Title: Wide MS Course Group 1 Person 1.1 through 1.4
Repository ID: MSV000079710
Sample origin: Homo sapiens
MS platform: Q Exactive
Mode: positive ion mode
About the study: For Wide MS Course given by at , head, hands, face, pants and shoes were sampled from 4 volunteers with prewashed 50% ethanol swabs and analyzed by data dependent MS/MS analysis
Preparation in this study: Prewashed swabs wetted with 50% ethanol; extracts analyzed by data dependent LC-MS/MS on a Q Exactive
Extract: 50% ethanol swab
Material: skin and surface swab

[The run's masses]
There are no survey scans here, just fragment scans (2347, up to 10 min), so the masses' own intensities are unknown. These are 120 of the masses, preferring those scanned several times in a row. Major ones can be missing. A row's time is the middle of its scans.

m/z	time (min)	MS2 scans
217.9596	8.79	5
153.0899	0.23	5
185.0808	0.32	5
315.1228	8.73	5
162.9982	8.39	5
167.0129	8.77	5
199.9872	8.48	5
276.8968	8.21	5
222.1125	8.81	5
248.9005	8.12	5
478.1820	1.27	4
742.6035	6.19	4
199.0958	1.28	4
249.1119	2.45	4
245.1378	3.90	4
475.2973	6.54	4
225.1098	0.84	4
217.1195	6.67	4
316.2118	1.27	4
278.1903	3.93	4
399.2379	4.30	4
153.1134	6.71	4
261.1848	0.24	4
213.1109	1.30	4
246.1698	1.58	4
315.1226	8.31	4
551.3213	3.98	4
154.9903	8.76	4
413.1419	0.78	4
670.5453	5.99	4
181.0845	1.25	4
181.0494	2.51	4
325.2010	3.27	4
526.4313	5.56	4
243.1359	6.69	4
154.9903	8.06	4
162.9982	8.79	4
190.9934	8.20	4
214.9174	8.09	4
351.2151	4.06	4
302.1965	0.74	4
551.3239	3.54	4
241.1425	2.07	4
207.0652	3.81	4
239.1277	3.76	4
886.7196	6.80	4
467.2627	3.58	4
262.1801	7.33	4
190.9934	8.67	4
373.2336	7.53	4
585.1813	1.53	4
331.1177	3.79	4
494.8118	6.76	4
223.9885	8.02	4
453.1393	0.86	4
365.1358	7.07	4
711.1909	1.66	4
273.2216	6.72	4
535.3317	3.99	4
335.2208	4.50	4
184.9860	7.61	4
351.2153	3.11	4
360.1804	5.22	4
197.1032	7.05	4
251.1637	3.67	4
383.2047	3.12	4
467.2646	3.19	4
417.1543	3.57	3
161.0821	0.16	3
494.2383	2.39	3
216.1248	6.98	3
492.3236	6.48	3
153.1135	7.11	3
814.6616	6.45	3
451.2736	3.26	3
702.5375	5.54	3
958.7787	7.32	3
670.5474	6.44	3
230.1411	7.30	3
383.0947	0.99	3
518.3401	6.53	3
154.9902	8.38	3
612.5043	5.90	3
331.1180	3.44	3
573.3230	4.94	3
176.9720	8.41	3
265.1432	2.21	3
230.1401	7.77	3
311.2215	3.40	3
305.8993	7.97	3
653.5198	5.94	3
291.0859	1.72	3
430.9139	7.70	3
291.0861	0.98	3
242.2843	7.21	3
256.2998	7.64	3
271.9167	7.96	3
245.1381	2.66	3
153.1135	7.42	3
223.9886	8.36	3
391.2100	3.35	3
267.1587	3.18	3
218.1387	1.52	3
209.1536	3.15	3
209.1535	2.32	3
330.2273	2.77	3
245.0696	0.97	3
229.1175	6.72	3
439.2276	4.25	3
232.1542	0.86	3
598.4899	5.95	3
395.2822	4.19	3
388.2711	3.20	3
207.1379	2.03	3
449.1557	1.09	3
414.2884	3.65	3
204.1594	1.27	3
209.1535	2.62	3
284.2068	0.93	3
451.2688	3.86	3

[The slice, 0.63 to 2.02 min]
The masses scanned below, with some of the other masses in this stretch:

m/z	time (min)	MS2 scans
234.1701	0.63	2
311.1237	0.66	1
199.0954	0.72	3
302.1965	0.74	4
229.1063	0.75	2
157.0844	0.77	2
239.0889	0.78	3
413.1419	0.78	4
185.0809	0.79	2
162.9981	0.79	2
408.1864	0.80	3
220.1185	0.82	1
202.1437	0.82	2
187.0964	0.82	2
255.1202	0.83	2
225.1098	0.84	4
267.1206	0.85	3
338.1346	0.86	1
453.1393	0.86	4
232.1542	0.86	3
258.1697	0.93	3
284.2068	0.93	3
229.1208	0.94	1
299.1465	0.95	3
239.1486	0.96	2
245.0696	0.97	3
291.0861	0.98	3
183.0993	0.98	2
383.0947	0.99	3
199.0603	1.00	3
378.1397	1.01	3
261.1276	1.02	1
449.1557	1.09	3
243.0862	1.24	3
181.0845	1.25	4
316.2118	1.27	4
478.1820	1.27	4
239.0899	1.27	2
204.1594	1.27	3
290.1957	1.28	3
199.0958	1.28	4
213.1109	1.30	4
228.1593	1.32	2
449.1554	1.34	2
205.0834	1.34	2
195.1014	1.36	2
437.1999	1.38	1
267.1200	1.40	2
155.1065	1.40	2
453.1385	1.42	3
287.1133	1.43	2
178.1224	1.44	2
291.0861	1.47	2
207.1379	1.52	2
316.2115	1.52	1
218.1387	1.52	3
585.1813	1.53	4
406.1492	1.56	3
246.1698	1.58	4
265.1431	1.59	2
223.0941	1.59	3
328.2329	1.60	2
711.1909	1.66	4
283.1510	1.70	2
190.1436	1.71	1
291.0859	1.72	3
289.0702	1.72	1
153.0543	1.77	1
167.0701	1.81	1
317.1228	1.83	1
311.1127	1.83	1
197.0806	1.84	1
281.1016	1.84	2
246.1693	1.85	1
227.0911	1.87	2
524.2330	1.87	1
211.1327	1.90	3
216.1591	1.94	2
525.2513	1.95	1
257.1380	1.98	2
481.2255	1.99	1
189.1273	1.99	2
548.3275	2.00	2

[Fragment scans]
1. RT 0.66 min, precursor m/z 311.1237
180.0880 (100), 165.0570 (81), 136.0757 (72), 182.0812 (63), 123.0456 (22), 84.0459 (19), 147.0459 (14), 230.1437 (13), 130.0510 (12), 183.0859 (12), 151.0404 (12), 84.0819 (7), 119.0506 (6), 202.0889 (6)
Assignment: Composition C14H19N2O6+; not identified further.
Peak formulas, by exact mass:
130.0510 = C5H8NO3+
136.0757 = C8H10NO+
165.0570 = C12H7N+•
182.0812 = C9H12NO3+

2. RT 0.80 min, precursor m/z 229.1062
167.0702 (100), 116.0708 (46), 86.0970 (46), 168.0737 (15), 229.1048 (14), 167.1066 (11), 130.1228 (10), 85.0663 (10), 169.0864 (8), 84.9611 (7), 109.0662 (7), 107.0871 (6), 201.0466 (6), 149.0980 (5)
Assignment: Low-mass fragments fit 86.0970 C5H12N+.

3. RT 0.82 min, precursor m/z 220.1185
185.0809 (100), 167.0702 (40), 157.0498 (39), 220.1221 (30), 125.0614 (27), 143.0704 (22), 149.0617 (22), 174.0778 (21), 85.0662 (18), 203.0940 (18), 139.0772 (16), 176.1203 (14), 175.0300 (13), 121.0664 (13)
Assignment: Composition C9H18NO5+; not identified further. This scan alone may not settle the call.

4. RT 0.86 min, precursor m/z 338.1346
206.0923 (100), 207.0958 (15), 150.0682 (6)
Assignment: Candidate ion formulas, none certain: C16H21FN3O2S+, score 0.78. Top candidate: [M+H]+ of C16H20FN3O2S. Assuming C16H21FN3O2S+: assigned product ions: 206.0923 C10H12N3O2+, 150.0682 C4H9FN3O2+.

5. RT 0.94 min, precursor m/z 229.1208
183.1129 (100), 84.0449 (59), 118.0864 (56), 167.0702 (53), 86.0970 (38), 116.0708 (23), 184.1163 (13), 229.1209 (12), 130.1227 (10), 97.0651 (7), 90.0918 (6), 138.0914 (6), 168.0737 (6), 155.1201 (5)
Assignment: Low-mass fragments fit 97.0651 C6H9O+, 90.0918 C4H12NO+, 86.0970 C5H12N+, 84.0449 C4H6NO+.

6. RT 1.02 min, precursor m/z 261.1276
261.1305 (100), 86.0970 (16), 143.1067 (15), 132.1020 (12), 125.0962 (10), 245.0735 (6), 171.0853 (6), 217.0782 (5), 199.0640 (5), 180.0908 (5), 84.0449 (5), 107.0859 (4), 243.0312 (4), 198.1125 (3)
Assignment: Low-mass fragments fit 132.1020 C6H14NO2+, 107.0859 C8H11+, 86.0970 C5H12N+, 84.0449 C4H6NO+.

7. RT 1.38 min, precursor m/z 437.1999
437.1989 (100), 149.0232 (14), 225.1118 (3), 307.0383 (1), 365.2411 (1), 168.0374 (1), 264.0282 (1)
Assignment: Ion formula probably C17H34NaO11+. This ion alone may not settle the call.
Peak formulas, by exact mass:
149.0232 = C8H5O3+
225.1118 = C12H17O4+
437.1989 = C17H34NaO11+ (precursor)

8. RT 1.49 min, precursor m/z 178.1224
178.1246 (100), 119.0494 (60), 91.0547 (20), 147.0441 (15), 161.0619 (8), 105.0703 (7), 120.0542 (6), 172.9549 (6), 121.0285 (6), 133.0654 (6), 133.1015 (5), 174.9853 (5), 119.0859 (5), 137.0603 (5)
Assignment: Mass differences fit C3H9N to 119.0494. Low-mass fragments fit 133.1015 C10H13+, 119.0859 C9H11+, 105.0703 C8H9+, 91.0547 C7H7+. Candidate ion formulas, none certain: C11H16NO+, score 0.35.

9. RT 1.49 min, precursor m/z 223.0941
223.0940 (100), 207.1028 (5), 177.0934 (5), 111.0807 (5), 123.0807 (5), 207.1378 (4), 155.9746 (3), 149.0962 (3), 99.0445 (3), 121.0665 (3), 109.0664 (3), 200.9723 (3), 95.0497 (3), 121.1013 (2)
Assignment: Composition C10H16NaO4+; not identified further. This scan alone may not settle the call.

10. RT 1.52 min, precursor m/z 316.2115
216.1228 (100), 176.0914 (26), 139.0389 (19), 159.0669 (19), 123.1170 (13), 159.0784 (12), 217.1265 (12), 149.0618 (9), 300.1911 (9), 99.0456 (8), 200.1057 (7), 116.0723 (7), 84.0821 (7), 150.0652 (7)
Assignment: Low-mass fragments fit 123.1170 C9H15+. Candidate ion formulas, none certain: C16H30NO5+, score 0.21.

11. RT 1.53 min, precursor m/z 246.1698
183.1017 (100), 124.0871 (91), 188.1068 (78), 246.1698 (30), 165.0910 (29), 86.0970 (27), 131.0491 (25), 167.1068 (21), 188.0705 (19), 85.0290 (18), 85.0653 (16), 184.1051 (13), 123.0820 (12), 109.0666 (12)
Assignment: Composition C12H24NO4+; not identified further. This scan alone may not settle the call.

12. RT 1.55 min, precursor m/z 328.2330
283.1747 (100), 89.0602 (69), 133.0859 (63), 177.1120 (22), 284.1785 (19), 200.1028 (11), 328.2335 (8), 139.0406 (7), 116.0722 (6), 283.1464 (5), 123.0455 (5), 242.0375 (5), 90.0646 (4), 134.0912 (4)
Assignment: Tentatively CCOCCOCCOCCOCCOCCOCCO (C14H30O7, [M+NH4]+).
Possible structures for C14H30O7 [M+NH4]+ (probability):
CCOCCOCCOCCOCCOCCOCCO, p=60%
none of these, p=40%
Peak formulas, by exact mass:
89.0602 = C4H9O2+
133.0859 = C6H13O3+
177.1120 = C8H17O4+
283.1747 = C12H27O7+ loss of C2H7N
328.2335 = C14H34NO7+ (precursor)

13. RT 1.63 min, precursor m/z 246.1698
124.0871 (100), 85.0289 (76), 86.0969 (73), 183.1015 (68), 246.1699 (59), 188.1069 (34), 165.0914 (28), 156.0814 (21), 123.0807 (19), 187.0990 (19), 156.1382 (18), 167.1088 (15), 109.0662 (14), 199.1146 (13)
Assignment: Composition C12H24NO4+; not identified further.

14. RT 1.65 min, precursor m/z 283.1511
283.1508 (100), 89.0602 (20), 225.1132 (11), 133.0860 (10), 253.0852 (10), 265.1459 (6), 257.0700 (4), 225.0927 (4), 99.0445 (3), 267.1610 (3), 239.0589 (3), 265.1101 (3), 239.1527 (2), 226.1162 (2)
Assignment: Ion formula probably C13H24NaO5+.

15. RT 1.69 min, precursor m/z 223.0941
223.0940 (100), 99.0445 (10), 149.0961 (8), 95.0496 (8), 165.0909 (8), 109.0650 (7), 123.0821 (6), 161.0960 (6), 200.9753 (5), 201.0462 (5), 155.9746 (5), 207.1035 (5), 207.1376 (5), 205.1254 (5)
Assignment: Composition C10H16NaO4+; not identified further. This scan alone may not settle the call.

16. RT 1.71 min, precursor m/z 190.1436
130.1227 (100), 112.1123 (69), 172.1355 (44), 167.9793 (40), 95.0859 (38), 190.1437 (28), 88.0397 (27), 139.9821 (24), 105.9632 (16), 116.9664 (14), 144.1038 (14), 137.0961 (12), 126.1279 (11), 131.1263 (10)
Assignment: Mass differences fit C2H4O2 to 130.1227, CH2O2 + H2O to 126.1279. Low-mass fragments fit 126.1279 C8H16N+, 112.1123 C7H14N+, 88.0397 C3H6NO2+.

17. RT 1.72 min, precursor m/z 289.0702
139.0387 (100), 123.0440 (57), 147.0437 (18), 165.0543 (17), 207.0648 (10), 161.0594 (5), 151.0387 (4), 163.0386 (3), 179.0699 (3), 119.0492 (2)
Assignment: Composition C15H13O6+; not identified further.
Peak formulas, by exact mass:
123.0440 = C7H7O2+
139.0387 = C7H7O3+
147.0437 = C9H7O2+
161.0594 = C10H9O2+
165.0543 = C9H9O3+
207.0648 = C11H11O4+ loss of C4H2O2

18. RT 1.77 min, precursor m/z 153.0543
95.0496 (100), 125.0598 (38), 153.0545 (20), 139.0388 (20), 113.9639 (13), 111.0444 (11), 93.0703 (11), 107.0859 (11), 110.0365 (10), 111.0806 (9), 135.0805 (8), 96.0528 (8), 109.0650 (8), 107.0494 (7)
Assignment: Composition C8H9O3+; not identified further. Possibly formed in the source.
Peak formulas, by exact mass:
95.0496 = C6H7O+ loss of C2H2O2
107.0494 = C7H7O+ loss of CH2O2
109.0650 = C7H9O+ loss of CO2
110.0365 = C6H6O2+•
111.0444 = C6H7O2+ loss of C2H2O
125.0598 = C7H9O2+ loss of CO
139.0388 = C7H7O3+ loss of CH2
153.0545 = C8H9O3+ (precursor)

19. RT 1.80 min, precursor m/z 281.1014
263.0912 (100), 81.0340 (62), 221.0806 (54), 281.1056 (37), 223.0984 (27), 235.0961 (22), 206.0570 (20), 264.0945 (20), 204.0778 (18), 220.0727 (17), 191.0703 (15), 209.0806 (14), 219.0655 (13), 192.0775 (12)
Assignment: Composition C14H17O6+; not identified further.
Peak formulas, by exact mass:
81.0340 = C5H5O+
191.0703 = C11H11O3+ loss of C3H6O3
192.0775 = C11H12O3+•
204.0778 = C12H12O3+•
206.0570 = C11H10O4+•
209.0806 = C11H13O4+ loss of C3H4O2
219.0655 = C12H11O4+ loss of C2H6O2
220.0727 = C12H12O4+•
221.0806 = C12H13O4+ loss of C2H4O2
235.0961 = C13H15O4+ loss of CH2O2
263.0912 = C14H15O5+ loss of H2O
281.1056 = C14H17O6+ (precursor)

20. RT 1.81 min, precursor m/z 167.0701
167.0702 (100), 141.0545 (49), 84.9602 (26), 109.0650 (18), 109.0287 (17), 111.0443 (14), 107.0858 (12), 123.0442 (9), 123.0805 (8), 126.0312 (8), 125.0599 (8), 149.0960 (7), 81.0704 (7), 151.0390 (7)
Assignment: Composition C9H11O3+; not identified further.
Peak formulas, by exact mass:
81.0704 = C6H9+ loss of C3H2O3
109.0287 = C6H5O2+ loss of C3H6O
109.0650 = C7H9O+ loss of C2H2O2
111.0443 = C6H7O2+ loss of C3H4O
123.0442 = C7H7O2+ loss of C2H4O
125.0599 = C7H9O2+ loss of C2H2O
126.0312 = C6H6O3+•
141.0545 = C7H9O3+ loss of C2H2
151.0390 = C8H7O3+ loss of CH4
167.0702 = C9H11O3+ (precursor)

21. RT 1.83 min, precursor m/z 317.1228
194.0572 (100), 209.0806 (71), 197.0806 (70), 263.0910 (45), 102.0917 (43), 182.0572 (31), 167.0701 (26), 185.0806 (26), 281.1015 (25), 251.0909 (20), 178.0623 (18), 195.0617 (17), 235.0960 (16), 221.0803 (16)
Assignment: C14H21O8+; most likely C14H20O8 as [M+H]+. No structure assigned.
Peak formulas, by exact mass:
167.0701 = C9H11O3+
178.0623 = C10H10O3+•
182.0572 = C9H10O4+•
185.0806 = C9H13O4+
194.0572 = C10H10O4+•
197.0806 = C10H13O4+
209.0806 = C11H13O4+
221.0803 = C12H13O4+
235.0960 = C13H15O4+
251.0909 = C13H15O5+
263.0910 = C14H15O5+ loss of 3 H2O
281.1015 = C14H17O6+ loss of 2 H2O

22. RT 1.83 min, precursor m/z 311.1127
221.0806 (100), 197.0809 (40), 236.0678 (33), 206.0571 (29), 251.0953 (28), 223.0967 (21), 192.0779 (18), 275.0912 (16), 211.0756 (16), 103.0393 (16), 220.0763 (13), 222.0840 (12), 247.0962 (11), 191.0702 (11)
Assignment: Composition C15H19O7+; not identified further.
Peak formulas, by exact mass:
103.0393 = C4H7O3+
191.0702 = C11H11O3+
192.0779 = C11H12O3+•
197.0809 = C10H13O4+
206.0571 = C11H10O4+•
211.0756 = C14H11O2+
221.0806 = C12H13O4+ loss of C3H6O3
223.0967 = C12H15O4+ loss of C3H4O3
236.0678 = C12H12O5+•
247.0962 = C14H15O4+ loss of CH2O2 + H2O
275.0912 = C15H15O5+ loss of 2 H2O

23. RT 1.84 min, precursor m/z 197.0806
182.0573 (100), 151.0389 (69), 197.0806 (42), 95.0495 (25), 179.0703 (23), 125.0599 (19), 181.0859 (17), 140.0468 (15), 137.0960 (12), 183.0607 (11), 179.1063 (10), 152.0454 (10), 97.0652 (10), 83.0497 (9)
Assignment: Composition C10H13O4+; not identified further.
Peak formulas, by exact mass:
83.0497 = C5H7O+
95.0495 = C6H7O+
97.0652 = C6H9O+
125.0599 = C7H9O2+ loss of C3H4O2
140.0468 = C7H8O3+•
151.0389 = C8H7O3+ loss of C2H6O
179.0703 = C10H11O3+ loss of H2O
182.0573 = C9H10O4+•
197.0806 = C10H13O4+ (precursor)

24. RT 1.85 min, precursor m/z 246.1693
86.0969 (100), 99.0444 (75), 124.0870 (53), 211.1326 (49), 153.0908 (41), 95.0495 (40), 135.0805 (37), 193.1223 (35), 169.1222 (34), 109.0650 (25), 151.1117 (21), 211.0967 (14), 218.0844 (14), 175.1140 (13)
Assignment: Composition C12H24NO4+; not identified further.
Peak formulas, by exact mass:
95.0495 = C6H7O+
99.0444 = C5H7O2+
109.0650 = C7H9O+
151.1117 = C10H15O+
153.0908 = C9H13O2+
169.1222 = C10H17O2+ loss of C2H7NO2
193.1223 = C12H17O2+ loss of 2 H2O + NH3
211.1326 = C12H19O3+ loss of H2O + NH3

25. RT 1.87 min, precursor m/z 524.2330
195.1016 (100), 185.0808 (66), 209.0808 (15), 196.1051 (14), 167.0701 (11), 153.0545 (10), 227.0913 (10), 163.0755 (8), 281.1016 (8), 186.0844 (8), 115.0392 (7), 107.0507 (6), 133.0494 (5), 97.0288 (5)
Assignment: C22H38NO13+; most likely C22H34O13 as [M+NH4]+. No structure assigned.
Peak formulas, by exact mass:
97.0288 = C5H5O2+
115.0392 = C5H7O3+
133.0494 = C5H9O4+
153.0545 = C8H9O3+
163.0755 = C10H11O2+
167.0701 = C9H11O3+
185.0808 = C9H13O4+
195.1016 = C11H15O3+
209.0808 = C11H13O4+
227.0913 = C11H15O5+
281.1016 = C14H17O6+

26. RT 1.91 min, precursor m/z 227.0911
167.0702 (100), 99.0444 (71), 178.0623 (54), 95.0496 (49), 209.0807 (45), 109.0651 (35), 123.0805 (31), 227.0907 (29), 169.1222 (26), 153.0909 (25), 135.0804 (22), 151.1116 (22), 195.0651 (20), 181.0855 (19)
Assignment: Composition C11H15O5+; not identified further.
Peak formulas, by exact mass:
95.0496 = C6H7O+
99.0444 = C5H7O2+
109.0651 = C7H9O+
153.0909 = C9H13O2+ loss of C2H2O3
167.0702 = C9H11O3+ loss of C2H4O2
178.0623 = C10H10O3+•
181.0855 = C10H13O3+ loss of CH2O2
195.0651 = C10H11O4+ loss of CH4O
209.0807 = C11H13O4+ loss of H2O
227.0907 = C11H15O5+ (precursor)

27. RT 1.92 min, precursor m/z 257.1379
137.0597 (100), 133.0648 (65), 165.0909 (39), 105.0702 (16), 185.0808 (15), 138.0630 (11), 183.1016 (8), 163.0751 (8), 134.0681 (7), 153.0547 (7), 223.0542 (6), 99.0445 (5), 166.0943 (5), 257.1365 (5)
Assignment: C13H21O5+; most likely C13H20O5 as [M+H]+. No structure assigned.
Possible structures for C13H20O5 [M+H]+ (probability):
2-[4-(3-Hydroxypropyl)-2-methoxyphenoxy]-1,3-propanediol, COc1cc(CCCO)ccc1OC(CO)CO, p=18%
none of these, p=82%
Peak formulas, by exact mass:
99.0445 = C5H7O2+
105.0702 = C8H9+
133.0648 = C9H9O+
137.0597 = C8H9O2+
153.0547 = C8H9O3+
163.0751 = C10H11O2+
165.0909 = C10H13O2+ loss of C3H8O3
183.1016 = C10H15O3+ loss of C3H6O2
185.0808 = C9H13O4+ loss of C4H8O
257.1365 = C13H21O5+ (precursor)

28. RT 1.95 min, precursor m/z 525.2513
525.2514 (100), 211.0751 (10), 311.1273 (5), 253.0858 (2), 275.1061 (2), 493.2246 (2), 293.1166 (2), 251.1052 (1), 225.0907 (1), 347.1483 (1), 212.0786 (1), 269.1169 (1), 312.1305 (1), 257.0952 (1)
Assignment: C21H42NaO13+; most likely C21H42O13 as [M+Na]+. No structure assigned. This ion alone may not settle the call.
Peak formulas, by exact mass:
211.0751 = C14H11O2+
225.0907 = C15H13O2+
253.0858 = C16H13O3+
269.1169 = C17H17O3+
275.1061 = C19H15O2+
493.2246 = C20H38NaO12+ loss of CH4O
525.2514 = C21H42NaO13+ (precursor)

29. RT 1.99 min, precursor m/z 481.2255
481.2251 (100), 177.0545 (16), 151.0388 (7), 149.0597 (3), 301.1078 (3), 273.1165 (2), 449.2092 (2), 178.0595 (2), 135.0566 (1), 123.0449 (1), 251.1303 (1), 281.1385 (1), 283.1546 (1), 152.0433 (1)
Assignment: Ion formula probably C19H38NaO12+. This ion alone may not settle the call.
Peak formulas, by exact mass:
123.0449 = C7H7O2+
149.0597 = C9H9O2+
151.0388 = C8H7O3+
177.0545 = C10H9O3+
481.2251 = C19H38NaO12+ (precursor)

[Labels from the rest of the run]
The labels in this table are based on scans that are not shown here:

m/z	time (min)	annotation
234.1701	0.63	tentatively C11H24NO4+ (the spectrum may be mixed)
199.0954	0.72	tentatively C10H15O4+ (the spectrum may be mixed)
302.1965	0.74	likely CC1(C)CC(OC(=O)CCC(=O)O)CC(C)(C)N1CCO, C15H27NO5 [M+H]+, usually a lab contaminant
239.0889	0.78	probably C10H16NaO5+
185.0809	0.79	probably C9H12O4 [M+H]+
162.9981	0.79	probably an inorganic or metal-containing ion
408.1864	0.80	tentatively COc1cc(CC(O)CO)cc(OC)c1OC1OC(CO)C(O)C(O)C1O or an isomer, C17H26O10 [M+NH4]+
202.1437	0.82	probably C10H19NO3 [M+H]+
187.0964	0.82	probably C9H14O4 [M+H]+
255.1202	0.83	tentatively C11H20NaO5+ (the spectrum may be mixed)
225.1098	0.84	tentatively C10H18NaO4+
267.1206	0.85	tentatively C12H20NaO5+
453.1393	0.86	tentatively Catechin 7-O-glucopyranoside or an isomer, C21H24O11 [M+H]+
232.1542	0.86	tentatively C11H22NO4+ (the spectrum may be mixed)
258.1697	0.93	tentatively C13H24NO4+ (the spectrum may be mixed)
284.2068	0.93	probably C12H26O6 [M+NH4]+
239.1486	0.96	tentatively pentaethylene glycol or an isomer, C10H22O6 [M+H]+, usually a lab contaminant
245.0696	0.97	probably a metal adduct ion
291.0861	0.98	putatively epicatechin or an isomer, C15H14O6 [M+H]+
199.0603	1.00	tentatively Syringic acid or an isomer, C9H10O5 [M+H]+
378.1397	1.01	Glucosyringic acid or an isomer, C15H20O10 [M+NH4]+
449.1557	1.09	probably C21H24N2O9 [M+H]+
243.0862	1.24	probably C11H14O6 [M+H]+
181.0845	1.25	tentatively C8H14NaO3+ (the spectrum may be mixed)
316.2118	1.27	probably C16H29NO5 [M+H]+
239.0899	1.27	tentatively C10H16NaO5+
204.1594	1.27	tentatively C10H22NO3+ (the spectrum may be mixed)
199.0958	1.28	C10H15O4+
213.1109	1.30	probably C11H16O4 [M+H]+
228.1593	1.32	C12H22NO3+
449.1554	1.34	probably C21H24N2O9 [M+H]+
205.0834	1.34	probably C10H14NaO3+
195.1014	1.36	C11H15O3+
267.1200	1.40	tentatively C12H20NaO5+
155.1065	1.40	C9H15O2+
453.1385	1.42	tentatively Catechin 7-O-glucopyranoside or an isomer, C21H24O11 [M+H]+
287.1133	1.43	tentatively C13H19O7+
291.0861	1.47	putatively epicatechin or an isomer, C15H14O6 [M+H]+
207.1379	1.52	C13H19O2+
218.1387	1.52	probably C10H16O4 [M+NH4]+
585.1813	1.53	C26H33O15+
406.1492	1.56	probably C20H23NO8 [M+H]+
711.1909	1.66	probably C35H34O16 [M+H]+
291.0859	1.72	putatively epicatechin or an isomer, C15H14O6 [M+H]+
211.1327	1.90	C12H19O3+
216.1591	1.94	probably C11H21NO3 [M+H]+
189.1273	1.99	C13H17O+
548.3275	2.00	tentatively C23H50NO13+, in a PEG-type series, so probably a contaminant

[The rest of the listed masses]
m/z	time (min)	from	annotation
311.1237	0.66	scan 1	C14H19N2O6+
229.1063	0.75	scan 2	not assigned
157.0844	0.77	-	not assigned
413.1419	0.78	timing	probably [M+Na]+ of the molecule that gives 408.1864 (tentatively COc1cc(CC(O)CO)cc(OC)c1OC1OC(CO)C(O)C(O)C1O or an isomer)
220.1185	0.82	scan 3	probably C9H18NO5+
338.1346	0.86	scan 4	not assigned
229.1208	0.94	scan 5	not assigned
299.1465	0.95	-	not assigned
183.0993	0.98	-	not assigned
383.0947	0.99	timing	probably [M+Na]+ of the molecule that gives 378.1397 (Glucosyringic acid or an isomer)
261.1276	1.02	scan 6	not assigned
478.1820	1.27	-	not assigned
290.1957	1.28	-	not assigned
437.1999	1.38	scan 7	tentatively C17H34NaO11+
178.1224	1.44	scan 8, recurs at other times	not assigned (perhaps background, or a peak's tail)
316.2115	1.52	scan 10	not assigned
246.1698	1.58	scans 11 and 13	probably C12H24NO4+
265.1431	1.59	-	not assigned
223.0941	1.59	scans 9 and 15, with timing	probably [M+Na]+ of the molecule that gives 218.1387 (C10H16O4)
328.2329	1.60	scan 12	tentatively CCOCCOCCOCCOCCOCCOCCO, C14H30O7 [M+NH4]+, usually a lab contaminant
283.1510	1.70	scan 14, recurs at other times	tentatively C13H24NaO5+ (perhaps background, or a peak's tail)
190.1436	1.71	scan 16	not assigned
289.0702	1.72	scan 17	C15H13O6+
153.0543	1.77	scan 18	C8H9O3+
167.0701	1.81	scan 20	C9H11O3+
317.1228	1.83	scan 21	probably C14H20O8 [M+H]+
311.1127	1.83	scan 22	C15H19O7+
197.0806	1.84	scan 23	C10H13O4+
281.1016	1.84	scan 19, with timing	probably [M+H-2H2O]+ of the molecule that gives 317.1228 (C14H20O8)
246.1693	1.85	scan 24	C12H24NO4+
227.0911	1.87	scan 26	C11H15O5+
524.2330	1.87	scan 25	probably C22H34O13 [M+NH4]+
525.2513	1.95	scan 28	probably C21H42O13 [M+Na]+
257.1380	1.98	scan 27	probably C13H20O5 [M+H]+
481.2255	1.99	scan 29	tentatively C19H38NaO12+

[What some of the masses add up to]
- At 0.80 min, 2 masses probably come from one molecule, tentatively COc1cc(CC(O)CO)cc(OC)c1OC1OC(CO)C(O)C(O)C1O or an isomer (C17H26O10): 408.1864 [M+NH4]+ and 413.1419 [M+Na]+.
- At 1.01 min, 2 masses probably come from one molecule, Glucosyringic acid or an isomer (C15H20O10): 378.1397 [M+NH4]+ and 383.0947 [M+Na]+.
- At 1.52 min, 2 masses probably come from one molecule, C10H16O4: 218.1387 [M+NH4]+ and 223.0941 [M+Na]+.
- At 1.83 min, 2 masses probably come from one molecule, C14H20O8: 317.1228 [M+H]+ and 281.1016 [M+H-2H2O]+.